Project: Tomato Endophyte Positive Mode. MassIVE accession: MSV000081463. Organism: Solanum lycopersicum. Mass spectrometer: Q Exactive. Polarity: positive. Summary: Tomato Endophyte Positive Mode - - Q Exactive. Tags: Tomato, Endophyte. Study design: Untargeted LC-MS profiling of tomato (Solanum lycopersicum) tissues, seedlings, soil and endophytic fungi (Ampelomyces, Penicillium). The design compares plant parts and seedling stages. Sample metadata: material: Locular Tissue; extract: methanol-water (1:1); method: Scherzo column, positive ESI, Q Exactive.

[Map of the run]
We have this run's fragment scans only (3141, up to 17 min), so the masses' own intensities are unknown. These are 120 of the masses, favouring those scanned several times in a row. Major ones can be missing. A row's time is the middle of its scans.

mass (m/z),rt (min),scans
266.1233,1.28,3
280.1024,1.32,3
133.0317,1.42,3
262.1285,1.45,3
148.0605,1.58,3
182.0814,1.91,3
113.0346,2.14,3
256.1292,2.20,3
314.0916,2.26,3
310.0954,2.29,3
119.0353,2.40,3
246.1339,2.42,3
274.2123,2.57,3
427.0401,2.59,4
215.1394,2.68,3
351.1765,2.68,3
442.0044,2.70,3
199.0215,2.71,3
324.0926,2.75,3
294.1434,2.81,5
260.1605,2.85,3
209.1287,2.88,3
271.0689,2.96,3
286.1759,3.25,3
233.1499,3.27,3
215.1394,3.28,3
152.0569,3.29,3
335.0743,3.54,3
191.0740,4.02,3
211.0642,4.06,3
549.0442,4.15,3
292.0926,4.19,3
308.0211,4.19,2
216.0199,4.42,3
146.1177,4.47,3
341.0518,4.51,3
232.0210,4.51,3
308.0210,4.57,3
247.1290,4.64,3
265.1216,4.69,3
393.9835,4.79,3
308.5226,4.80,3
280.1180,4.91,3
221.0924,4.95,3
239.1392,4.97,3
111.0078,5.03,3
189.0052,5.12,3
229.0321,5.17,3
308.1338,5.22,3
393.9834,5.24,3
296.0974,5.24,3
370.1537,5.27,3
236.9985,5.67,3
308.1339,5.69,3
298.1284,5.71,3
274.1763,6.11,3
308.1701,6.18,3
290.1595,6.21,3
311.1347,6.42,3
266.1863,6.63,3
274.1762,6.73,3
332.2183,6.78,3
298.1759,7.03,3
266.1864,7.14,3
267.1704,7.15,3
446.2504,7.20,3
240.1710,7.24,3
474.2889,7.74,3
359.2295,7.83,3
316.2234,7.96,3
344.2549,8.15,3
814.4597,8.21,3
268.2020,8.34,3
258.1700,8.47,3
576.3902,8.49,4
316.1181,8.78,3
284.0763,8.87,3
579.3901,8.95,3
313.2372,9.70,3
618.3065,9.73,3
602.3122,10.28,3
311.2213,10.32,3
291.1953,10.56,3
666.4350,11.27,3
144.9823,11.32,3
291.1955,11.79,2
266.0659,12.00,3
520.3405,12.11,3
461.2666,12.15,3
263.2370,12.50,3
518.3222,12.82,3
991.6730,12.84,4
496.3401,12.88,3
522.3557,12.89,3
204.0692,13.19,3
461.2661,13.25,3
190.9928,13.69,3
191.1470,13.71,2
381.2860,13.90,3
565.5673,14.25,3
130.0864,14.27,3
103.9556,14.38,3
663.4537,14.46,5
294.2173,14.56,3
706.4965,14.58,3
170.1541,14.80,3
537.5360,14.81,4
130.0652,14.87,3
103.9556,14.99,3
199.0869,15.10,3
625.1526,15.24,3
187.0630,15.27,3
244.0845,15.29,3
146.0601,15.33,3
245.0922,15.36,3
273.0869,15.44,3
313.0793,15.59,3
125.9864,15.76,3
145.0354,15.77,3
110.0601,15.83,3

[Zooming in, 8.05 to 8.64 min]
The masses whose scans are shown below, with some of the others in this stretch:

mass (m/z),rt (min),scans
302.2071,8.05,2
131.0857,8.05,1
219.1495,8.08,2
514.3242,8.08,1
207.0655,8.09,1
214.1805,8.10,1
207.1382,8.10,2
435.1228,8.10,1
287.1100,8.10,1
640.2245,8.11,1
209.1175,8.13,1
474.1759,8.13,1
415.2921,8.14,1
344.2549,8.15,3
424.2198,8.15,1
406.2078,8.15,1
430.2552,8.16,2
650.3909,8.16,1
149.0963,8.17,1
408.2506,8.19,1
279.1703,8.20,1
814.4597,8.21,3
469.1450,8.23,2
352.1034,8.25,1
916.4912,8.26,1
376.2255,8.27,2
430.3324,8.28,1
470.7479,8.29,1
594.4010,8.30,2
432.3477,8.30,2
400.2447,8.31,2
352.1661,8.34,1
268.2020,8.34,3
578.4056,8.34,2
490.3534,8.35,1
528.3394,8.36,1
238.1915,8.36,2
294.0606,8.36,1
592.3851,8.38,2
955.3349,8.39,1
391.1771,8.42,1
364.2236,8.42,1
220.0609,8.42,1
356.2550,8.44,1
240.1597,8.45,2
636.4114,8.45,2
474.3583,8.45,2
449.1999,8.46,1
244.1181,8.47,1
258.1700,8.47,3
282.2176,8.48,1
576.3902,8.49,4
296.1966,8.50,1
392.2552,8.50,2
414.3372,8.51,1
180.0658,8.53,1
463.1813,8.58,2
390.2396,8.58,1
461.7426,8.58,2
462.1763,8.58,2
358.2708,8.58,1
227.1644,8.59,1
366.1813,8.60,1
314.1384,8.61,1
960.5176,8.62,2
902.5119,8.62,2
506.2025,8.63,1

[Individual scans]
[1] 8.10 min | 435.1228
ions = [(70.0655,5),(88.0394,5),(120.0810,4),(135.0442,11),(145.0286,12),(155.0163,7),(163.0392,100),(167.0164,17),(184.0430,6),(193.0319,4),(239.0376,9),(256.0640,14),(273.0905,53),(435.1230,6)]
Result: Ion C20H23N2O7S+, likely [M+H]+ of C20H22N2O7S; structure open.
Peak formulas, by exact mass:
70.0655 C4H8N+
88.0394 C3H6NO2+
120.0810 C8H10N+
135.0442 C8H7O2+
145.0286 C9H5O2+
155.0163 C7H7O2S+
163.0392 C9H7O3+
167.0164 C8H7O2S+
184.0430 C8H10NO2S+
193.0319 C10H9O2S+
239.0376 C11H11O4S+ loss of C9H12N2O3
256.0640 C11H14NO4S+ loss of C9H9NO3
435.1230 precursor

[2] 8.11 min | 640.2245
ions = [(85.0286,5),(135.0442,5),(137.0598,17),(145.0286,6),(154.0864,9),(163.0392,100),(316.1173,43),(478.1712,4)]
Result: Ion C29H38NO15+, likely [M+H]+ of C29H37NO15; structure open.
Peak formulas, by exact mass:
85.0286 C4H5O2+
135.0442 C8H7O2+
137.0598 C8H9O2+
145.0286 C9H5O2+
154.0864 C8H12NO2+
163.0392 C9H7O3+
316.1173 C17H18NO5+

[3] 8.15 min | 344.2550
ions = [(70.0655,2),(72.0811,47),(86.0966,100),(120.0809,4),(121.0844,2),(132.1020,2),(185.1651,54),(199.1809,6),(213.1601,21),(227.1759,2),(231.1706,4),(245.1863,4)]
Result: Ion C17H34N3O4+, likely [M+H]+ of C17H33N3O4; structure open.
Chance of each structure for C17H33N3O4 [M+H]+:
Val-Ile-Ile, CCC(C)C(NC(=O)C(NC(=O)C(N)C(C)C)C(C)CC)C(=O)O: 0.06
Val-Ile-Leu, CCC(C)C(NC(=O)C(N)C(C)C)C(=O)NC(CC(C)C)C(=O)O: 0.04
Val-Leu-Ile, CCC(C)C(NC(=O)C(CC(C)C)NC(=O)C(N)C(C)C)C(=O)O: 0.03
not listed: 0.87
Peak formulas, by exact mass:
72.0811 C4H10N+
86.0966 C5H12N+
185.1651 C10H21N2O+ loss of C7H13NO3
199.1809 C11H23N2O+ loss of C6H11NO3
213.1601 C11H21N2O2+ loss of C6H13NO2

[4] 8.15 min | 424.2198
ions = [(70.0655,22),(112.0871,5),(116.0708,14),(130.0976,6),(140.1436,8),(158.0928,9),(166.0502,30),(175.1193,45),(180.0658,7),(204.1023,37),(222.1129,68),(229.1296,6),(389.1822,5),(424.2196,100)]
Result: Ion formula C19H30N5O6+; adduct and structure open.
Peak formulas, by exact mass:
70.0655 C4H8N+
112.0871 C5H10N3+
116.0708 C5H10NO2+
130.0976 C5H12N3O+
140.1436 C9H18N+
158.0928 C6H12N3O2+
166.0502 C8H8NO3+
175.1193 C6H15N4O2+
180.0658 C9H10NO3+
204.1023 C12H14NO2+
222.1129 C12H16NO3+
229.1296 C9H17N4O3+ loss of C10H13NO3
389.1822 C19H25N4O5+ loss of H2O + NH3
424.2196 precursor

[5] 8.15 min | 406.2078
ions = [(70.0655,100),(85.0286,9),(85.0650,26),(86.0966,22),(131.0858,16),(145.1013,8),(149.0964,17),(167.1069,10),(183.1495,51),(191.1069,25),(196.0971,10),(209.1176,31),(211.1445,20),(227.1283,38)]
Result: Ion formula C18H32NO9+; adduct and structure open.
Peak formulas, by exact mass:
85.0286 C4H5O2+
85.0650 C5H9O+
131.0858 C10H11+
145.1013 C11H13+
149.0964 C10H13O+
167.1069 C10H15O2+
191.1069 C12H15O2+
196.0971 C10H14NO3+
209.1176 C12H17O3+ loss of C6H15NO6
227.1283 C12H19O4+ loss of C6H13NO5

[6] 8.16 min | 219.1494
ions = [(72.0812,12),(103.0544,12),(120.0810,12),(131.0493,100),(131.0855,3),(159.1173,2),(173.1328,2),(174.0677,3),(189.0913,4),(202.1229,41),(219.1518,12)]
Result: Ion formula C13H19N2O+; adduct and structure open. May be an in-source fragment.
Peak formulas, by exact mass:
72.0812 C4H10N+ loss of C9H9NO
103.0544 C8H7+ loss of C5H12N2O
120.0810 C8H10N+ loss of C5H9NO
131.0493 C9H7O+ loss of C4H12N2
202.1229 C13H16NO+ loss of NH3
219.1518 precursor

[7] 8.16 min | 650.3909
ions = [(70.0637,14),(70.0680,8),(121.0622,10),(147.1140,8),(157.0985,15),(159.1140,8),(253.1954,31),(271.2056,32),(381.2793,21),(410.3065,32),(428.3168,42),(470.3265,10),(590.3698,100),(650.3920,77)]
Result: Ion C35H56NO10+, likely [M+H]+ of C35H55NO10; structure open.
Peak formulas, by exact mass:
253.1954 C19H25+
271.2056 C19H27O+
381.2793 C26H37O2+
410.3065 C27H40NO2+
428.3168 C27H42NO3+
470.3265 C29H44NO4+ loss of C6H12O6
590.3698 C33H52NO8+ loss of C2H4O2
650.3920 precursor

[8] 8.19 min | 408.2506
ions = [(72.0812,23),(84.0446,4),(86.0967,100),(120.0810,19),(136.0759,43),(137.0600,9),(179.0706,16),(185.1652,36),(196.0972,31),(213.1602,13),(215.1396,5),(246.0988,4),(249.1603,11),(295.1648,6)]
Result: Ion C21H34N3O5+, likely [M+H]+ of C21H33N3O5; structure open. Class: Polypeptides.
Peak formulas, by exact mass:
72.0812 C4H10N+
84.0446 C4H6NO+
86.0967 C5H12N+
120.0810 C8H10N+
136.0759 C8H10NO+
137.0600 C8H9O2+
179.0706 C10H11O3+
185.1652 C10H21N2O+
196.0972 C10H14NO3+
213.1602 C11H21N2O2+ loss of C10H13NO3
215.1396 C10H19N2O3+ loss of C11H15NO2
249.1603 C14H21N2O2+ loss of C7H13NO3
295.1648 C15H23N2O4+ loss of C6H11NO

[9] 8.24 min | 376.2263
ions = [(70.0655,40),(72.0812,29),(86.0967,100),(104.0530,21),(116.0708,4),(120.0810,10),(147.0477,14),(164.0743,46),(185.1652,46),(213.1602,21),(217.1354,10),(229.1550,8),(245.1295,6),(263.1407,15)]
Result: By mass alone: 120.0810 C8H10N+, 86.0967 C5H12N+, 72.0812 C4H10N+, 70.0655 C4H8N+. Possible markers: 86.0967 (leucine or isoleucine immonium), 70.0655 (proline immonium). Formula candidates: C17H34N3O4S+, score 0.38. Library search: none. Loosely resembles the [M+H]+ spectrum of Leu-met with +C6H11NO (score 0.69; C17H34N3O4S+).

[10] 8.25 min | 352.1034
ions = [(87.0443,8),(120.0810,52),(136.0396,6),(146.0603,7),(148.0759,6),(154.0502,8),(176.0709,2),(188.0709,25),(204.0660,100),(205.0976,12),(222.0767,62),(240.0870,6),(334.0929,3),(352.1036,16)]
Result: Level 4: C16H18NO8+.
Peak formulas, by exact mass:
87.0443 C4H7O2+
120.0810 C8H10N+
136.0396 C7H6NO2+
146.0603 C9H8NO+
148.0759 C9H10NO+
154.0502 C7H8NO3+ loss of C9H10O5
188.0709 C11H10NO2+ loss of C5H8O6
204.0660 C11H10NO3+ loss of C5H8O5
222.0767 C11H12NO4+ loss of C5H6O4
240.0870 C11H14NO5+ loss of C5H4O3
352.1036 precursor

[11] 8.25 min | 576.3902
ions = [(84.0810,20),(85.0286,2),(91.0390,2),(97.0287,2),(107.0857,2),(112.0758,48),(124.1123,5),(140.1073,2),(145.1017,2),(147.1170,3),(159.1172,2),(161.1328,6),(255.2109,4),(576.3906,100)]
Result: Best ion formula, uncertain: C33H54NO7+.
Peak formulas, by exact mass:
84.0810 C5H10N+
85.0286 C4H5O2+
91.0390 C3H7O3+
97.0287 C5H5O2+
112.0758 C6H10NO+
124.1123 C8H14N+
140.1073 C8H14NO+
147.1170 C11H15+
161.1328 C12H17+
255.2109 C19H27+
576.3906 precursor

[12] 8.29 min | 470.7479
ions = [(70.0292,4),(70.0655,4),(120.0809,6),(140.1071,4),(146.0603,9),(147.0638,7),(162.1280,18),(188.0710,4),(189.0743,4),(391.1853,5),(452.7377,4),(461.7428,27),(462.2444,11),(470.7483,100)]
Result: Mass differences fit H2O to 452.7377. By mass alone: 162.1280 C11H16N+, 140.1071 C8H14NO+, 120.0809 C8H10N+, 70.0655 C4H8N+, 70.0292 C3H4NO+. Possible markers: 120.0809 (phenylalanine immonium). No formula scored well. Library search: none.

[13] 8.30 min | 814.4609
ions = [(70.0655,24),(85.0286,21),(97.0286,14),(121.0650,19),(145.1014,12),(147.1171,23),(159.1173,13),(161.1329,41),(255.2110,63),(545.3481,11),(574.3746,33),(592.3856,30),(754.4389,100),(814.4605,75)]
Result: Ion C41H68NO15+, likely [M+H]+ of C41H67NO15; structure open. Class: Steroids and steroid derivatives.
Peak formulas, by exact mass:
70.0655 C4H8N+
85.0286 C4H5O2+
97.0286 C5H5O2+
121.0650 C8H9O+
145.1014 C11H13+
147.1171 C11H15+
159.1173 C12H15+
161.1329 C12H17+
255.2110 C19H27+
545.3481 C32H49O7+
574.3746 C33H52NO7+
592.3856 C33H54NO8+
754.4389 C39H64NO13+ loss of C2H4O2
814.4605 precursor

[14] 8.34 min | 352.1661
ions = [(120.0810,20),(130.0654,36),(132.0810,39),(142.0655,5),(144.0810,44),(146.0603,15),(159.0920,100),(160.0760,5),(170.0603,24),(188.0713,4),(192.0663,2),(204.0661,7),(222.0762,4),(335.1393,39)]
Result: Neutral formula C20H21N3O3 ([M+H]+); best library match Trp-Phe, SMILES NC(Cc1c[nH]c2ccccc12)C(=O)NC(Cc1ccccc1)C(=O)O.
Peak formulas, by exact mass:
120.0810 C8H10N+ phenylalanine immonium
130.0654 C9H8N+ indolylmethyl (quinolinium)
132.0810 C9H10N+ from *Cc1c[nH]c2ccccc12
142.0655 C10H8N+
144.0810 C10H10N+
146.0603 C9H8NO+
159.0920 C10H11N2+ tryptophan immonium
160.0760 C10H10NO+ loss of C10H12N2O2
170.0603 C11H8NO+ loss of C9H14N2O2
188.0713 C11H10NO2+ loss of C9H12N2O
192.0663 C10H10NO3+ from *C(=O)NC(Cc1ccccc1)C(=O)O
335.1393 C20H19N2O3+ loss of NH3

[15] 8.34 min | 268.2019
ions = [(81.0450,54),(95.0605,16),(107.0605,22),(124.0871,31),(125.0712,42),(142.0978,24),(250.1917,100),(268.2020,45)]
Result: Tentatively CCCCCCCC(=O)NC(CO)Cc1cnc[nH]1 (C14H25N3O2, [M+H]+). Class: Fatty Acyls.
Chance of each structure for C14H25N3O2 [M+H]+:
CCCCCCCC(=O)NC(CO)Cc1cnc[nH]1: 0.64
not listed: 0.36
Peak formulas, by exact mass:
81.0450 C4H5N2+ loss of C10H21NO2
95.0605 C5H7N2+ loss of C9H19NO2
107.0605 C6H7N2+ loss of C8H19NO2
124.0871 C6H10N3+ loss of C8H16O2
125.0712 C6H9N2O+ loss of C8H17NO
142.0978 C6H12N3O+ loss of C8H14O
250.1917 C14H24N3O+ loss of H2O
268.2020 precursor

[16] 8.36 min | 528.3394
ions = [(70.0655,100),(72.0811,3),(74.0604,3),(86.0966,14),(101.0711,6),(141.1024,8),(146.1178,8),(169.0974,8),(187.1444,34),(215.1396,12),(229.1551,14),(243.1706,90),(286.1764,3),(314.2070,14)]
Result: Ion C25H46N5O7+, likely [M+H]+ of C25H45N5O7; structure open.
Peak formulas, by exact mass:
70.0655 C4H8N+
86.0966 C5H12N+
101.0711 C4H9N2O+
141.1024 C7H13N2O+
146.1178 C7H16NO2+
169.0974 C8H13N2O2+
187.1444 C9H19N2O2+
215.1396 C10H19N2O3+
229.1551 C11H21N2O3+
243.1706 C12H23N2O3+
314.2070 C15H28N3O4+

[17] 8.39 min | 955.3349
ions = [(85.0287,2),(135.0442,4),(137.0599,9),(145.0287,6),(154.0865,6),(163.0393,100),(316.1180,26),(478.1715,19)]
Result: Ion C46H55N2O20+, likely [M+NH4]+ of C46H51NO20; structure open.
Peak formulas, by exact mass:
135.0442 C8H7O2+
137.0599 C8H9O2+
145.0287 C9H5O2+
154.0865 C8H12NO2+
163.0393 C9H7O3+
316.1180 C17H18NO5+
478.1715 C23H28NO10+

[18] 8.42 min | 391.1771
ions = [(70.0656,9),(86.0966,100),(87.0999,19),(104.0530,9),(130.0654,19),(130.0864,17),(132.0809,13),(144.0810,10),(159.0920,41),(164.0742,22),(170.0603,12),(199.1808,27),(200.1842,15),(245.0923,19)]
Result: [M+H]+ of C22H22N4O3; a weak lead is H-trp-trp-oh, NC(Cc1c[nH]c2ccccc12)C(=O)NC(Cc1c[nH]c2ccccc12)C(=O)O or something close to it.
Peak formulas, by exact mass:
70.0656 C4H8N+
86.0966 C5H12N+
130.0654 C9H8N+
130.0864 C6H12NO2+
132.0809 C9H10N+
144.0810 C10H10N+
159.0920 C10H11N2+
170.0603 C11H8NO+
245.0923 C13H13N2O3+ loss of C9H10N2

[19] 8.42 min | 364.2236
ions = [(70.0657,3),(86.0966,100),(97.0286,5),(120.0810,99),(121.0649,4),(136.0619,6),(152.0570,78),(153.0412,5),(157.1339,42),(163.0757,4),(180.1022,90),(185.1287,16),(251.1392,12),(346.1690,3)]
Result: Ion C19H30N3O4+, likely [M+H]+ of C19H29N3O4; structure open.
Chance of each structure for C19H29N3O4 [M+H]+:
COC(=O)C(Cc1ccccc1)NC(=O)C(C)NC(=O)C(N)CC(C)C (in silico): 0.14
COC(=O)C(Cc1ccccc1)NC(=O)C(CC(C)C)NC(=O)C(C)N (in silico): 0.04
not listed: 0.82
Peak formulas, by exact mass:
86.0966 C5H12N+
97.0286 C5H5O2+
120.0810 C8H10N+
121.0649 C8H9O+
157.1339 C8H17N2O+
163.0757 C10H11O2+
180.1022 C10H14NO2+ loss of C9H16N2O2
185.1287 C9H17N2O2+ loss of C10H13NO2
251.1392 C13H19N2O3+ loss of C6H11NO

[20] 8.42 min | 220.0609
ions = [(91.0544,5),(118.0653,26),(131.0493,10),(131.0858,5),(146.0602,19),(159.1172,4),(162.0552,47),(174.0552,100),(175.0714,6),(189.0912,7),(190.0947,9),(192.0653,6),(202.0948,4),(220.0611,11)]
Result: Formula C11H9NO4 ([M+H]+), rings plus double bonds: 8. No structure assigned.
Peak formulas, by exact mass:
91.0544 C7H7+ loss of C4H3NO4
118.0653 C8H8N+ loss of C3H2O4
131.0493 C9H7O+ loss of C2H3NO3
146.0602 C9H8NO+ loss of C2H2O3
162.0552 C9H8NO2+ loss of C2H2O2
174.0552 C10H8NO2+ loss of CH2O2
192.0653 C10H10NO3+ loss of CO
220.0611 precursor

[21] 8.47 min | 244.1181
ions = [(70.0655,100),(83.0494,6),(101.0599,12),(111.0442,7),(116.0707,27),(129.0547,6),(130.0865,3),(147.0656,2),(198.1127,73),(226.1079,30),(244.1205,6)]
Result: Ion C11H18NO5+, likely [M+H]+ of C11H17NO5; structure open. Class: Carboxylic acids and derivatives.
Chance of each structure for C11H17NO5 [M+H]+:
O=C(O)CCCCC(=O)N1CCCC1C(=O)O (in silico): 0.20
CC(CCC(=O)OC(=O)C1CCCN1)C(=O)O: 0.03
not listed: 0.77
Peak formulas, by exact mass:
70.0655 C4H8N+ loss of C7H10O5
83.0494 C5H7O+ loss of C6H11NO4
101.0599 C5H9O2+ loss of C6H9NO3
111.0442 C6H7O2+ loss of C5H11NO3
116.0707 C5H10NO2+ loss of C6H8O3
129.0547 C6H9O3+ loss of C5H9NO2
198.1127 C10H16NO3+ loss of CH2O2
226.1079 C11H16NO4+ loss of H2O
244.1205 precursor

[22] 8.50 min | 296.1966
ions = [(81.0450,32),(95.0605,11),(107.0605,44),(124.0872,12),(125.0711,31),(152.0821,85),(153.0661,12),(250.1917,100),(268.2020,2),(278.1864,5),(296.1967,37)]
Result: Ion C15H26N3O3+, likely [M+H]+ of C15H25N3O3; structure open.
Peak formulas, by exact mass:
81.0450 C4H5N2+
95.0605 C5H7N2+
107.0605 C6H7N2+ loss of C9H19NO3
124.0872 C6H10N3+ loss of C9H16O3
125.0711 C6H9N2O+ loss of C9H17NO2
152.0821 C7H10N3O+ loss of C8H16O2
153.0661 C7H9N2O2+ loss of C8H17NO
250.1917 C14H24N3O+ loss of CH2O2
278.1864 C15H24N3O2+ loss of H2O
296.1967 precursor

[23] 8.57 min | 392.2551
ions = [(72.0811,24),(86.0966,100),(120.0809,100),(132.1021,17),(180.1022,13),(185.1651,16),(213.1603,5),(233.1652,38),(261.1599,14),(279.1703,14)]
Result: [M+H]+ of C21H33N3O4; a weak lead is Phe-Leu-Ile, CCC(C)C(NC(=O)C(CC(C)C)NC(=O)C(N)Cc1ccccc1)C(=O)O or something close to it.
Peak formulas, by exact mass:
72.0811 C4H10N+
86.0966 C5H12N+
120.0809 C8H10N+
132.1021 C6H14NO2+
180.1022 C10H14NO2+
185.1651 C10H21N2O+
213.1603 C11H21N2O2+ loss of C10H13NO2
233.1652 C14H21N2O+ loss of C7H13NO3
261.1599 C15H21N2O2+ loss of C6H13NO2
279.1703 C15H23N2O3+ loss of C6H11NO

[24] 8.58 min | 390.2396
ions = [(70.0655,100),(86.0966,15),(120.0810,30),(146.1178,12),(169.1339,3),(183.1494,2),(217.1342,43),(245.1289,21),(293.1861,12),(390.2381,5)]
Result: Ion C21H32N3O4+, likely [M+H]+ of C21H31N3O4; structure open.
Chance of each structure for C21H31N3O4 [M+H]+:
COC(=O)C(CC(C)C)NC(=O)C(Cc1ccccc1)NC(=O)C1CCCN1 (in silico): 0.11
CCC(C)C(NC(=O)C(Cc1ccccc1)NC(=O)C1CCCN1)C(=O)OC (in silico): 0.06
not listed: 0.83
Peak formulas, by exact mass:
70.0655 C4H8N+
86.0966 C5H12N+
120.0810 C8H10N+
146.1178 C7H16NO2+
217.1342 C13H17N2O+ loss of C8H15NO3
245.1289 C14H17N2O2+ loss of C7H15NO2
293.1861 C16H25N2O3+ loss of C5H7NO
390.2381 precursor

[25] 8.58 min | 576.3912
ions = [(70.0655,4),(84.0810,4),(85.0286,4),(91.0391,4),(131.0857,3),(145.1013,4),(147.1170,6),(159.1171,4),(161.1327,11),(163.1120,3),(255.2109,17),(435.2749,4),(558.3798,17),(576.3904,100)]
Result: Ion C33H54NO7+, likely [M+H]+ of C33H53NO7; structure open.
Chance of each structure for C33H53NO7 [M+H]+:
3beta-{O-glucopyranosyloxy}-22alphaN-spirosol-5-ene, CC1CCC2(NC1)OC1CC3C4CC=C5CC(OC6OC(CO)C(O)C(O)C6O)CCC5(C)C4CCC3(C)C1C2C: 0.07
CC1C=CC2(NC1)OC1CC3C4CCC5CC(OC6OC(CO)C(O)C(O)C6O)CCC5(C)C4CCC3(C)C1C2C (in silico): 0.06
not listed: 0.87
Peak formulas, by exact mass:
70.0655 C4H8N+
84.0810 C5H10N+
85.0286 C4H5O2+
91.0391 C3H7O3+
131.0857 C10H11+
145.1013 C11H13+
147.1170 C11H15+
159.1171 C12H15+
161.1327 C12H17+
163.1120 C11H15O+
255.2109 C19H27+
435.2749 C25H39O6+ loss of C8H15NO
558.3798 C33H52NO6+ loss of H2O
576.3904 precursor

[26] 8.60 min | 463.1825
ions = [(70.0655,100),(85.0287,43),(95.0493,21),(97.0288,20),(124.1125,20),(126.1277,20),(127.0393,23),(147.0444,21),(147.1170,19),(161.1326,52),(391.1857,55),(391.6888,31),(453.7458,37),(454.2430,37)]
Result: By mass alone: 161.1326 C12H17+, 147.1170 C11H15+, 127.0393 C6H7O3+, 126.1277 C8H16N+, 124.1125 C8H14N+, 97.0288 C5H5O2+, 95.0493 C6H7O+, 85.0287 C4H5O2+, 70.0655 C4H8N+. Possible markers: 70.0655 (proline immonium). Formula candidates: C21H27N4O8+, score 0.17. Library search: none.

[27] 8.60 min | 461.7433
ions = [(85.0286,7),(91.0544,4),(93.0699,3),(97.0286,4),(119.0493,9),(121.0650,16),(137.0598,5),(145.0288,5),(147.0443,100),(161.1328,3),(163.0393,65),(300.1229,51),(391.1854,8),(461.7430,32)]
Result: By mass alone: 121.0650 C8H9O+, 85.0286 C4H5O2+. No formula scored well. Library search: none.

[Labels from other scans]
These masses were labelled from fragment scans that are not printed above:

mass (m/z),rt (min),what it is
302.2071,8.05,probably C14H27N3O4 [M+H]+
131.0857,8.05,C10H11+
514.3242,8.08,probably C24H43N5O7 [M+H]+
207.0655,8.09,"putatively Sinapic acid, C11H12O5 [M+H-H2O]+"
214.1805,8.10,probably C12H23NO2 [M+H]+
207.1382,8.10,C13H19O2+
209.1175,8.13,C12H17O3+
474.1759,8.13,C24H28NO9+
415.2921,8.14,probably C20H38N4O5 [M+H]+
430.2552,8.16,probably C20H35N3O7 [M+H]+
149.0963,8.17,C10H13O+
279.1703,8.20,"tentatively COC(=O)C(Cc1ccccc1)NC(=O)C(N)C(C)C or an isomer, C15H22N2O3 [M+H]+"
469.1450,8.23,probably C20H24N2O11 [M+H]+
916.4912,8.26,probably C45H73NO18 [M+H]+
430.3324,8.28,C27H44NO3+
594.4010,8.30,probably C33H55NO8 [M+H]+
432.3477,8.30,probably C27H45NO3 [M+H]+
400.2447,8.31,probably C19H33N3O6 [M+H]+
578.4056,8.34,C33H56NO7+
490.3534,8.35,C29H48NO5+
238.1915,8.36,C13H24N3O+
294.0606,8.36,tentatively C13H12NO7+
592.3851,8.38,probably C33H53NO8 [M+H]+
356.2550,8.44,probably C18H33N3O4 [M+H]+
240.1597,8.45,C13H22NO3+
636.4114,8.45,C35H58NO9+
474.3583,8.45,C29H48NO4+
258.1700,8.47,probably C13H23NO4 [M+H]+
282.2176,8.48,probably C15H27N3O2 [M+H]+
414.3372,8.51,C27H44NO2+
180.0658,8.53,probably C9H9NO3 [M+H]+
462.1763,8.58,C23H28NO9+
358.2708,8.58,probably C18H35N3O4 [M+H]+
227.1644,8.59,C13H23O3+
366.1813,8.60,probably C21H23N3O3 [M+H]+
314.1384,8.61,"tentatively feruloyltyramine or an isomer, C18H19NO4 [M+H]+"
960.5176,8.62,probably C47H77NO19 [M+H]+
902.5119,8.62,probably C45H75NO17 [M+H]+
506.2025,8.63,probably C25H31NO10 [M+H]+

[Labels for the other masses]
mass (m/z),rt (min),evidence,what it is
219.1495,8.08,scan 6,C13H19N2O+
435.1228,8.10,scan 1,probably C20H22N2O7S [M+H]+
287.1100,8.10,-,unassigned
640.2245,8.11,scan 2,probably C29H37NO15 [M+H]+
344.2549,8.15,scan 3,probably C17H33N3O4 [M+H]+
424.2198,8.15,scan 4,C19H30N5O6+
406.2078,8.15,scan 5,C18H32NO9+
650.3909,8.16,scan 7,probably C35H55NO10 [M+H]+
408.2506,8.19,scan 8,probably C21H33N3O5 [M+H]+
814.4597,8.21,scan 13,probably C41H67NO15 [M+H]+
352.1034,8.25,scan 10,C16H18NO8+
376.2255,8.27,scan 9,unassigned
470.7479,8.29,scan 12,unassigned
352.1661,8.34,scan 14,"putatively Trp-Phe, C20H21N3O3 [M+H]+"
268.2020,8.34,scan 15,"tentatively CCCCCCCC(=O)NC(CO)Cc1cnc[nH]1, C14H25N3O2 [M+H]+"
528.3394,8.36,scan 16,probably C25H45N5O7 [M+H]+
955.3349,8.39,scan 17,probably C46H51NO20 [M+NH4]+
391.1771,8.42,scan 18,"tentatively H-trp-trp-oh or an isomer, C22H22N4O3 [M+H]+"
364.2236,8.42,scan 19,probably C19H29N3O4 [M+H]+
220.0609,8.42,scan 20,probably C11H9NO4 [M+H]+
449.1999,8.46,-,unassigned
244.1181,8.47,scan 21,probably C11H17NO5 [M+H]+
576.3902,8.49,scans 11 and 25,probably C33H53NO7 [M+H]+
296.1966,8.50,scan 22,probably C15H25N3O3 [M+H]+
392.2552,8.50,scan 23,"tentatively Phe-Leu-Ile or an isomer, C21H33N3O4 [M+H]+"
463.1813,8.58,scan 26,unassigned
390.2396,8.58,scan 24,probably C21H31N3O4 [M+H]+
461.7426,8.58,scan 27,unassigned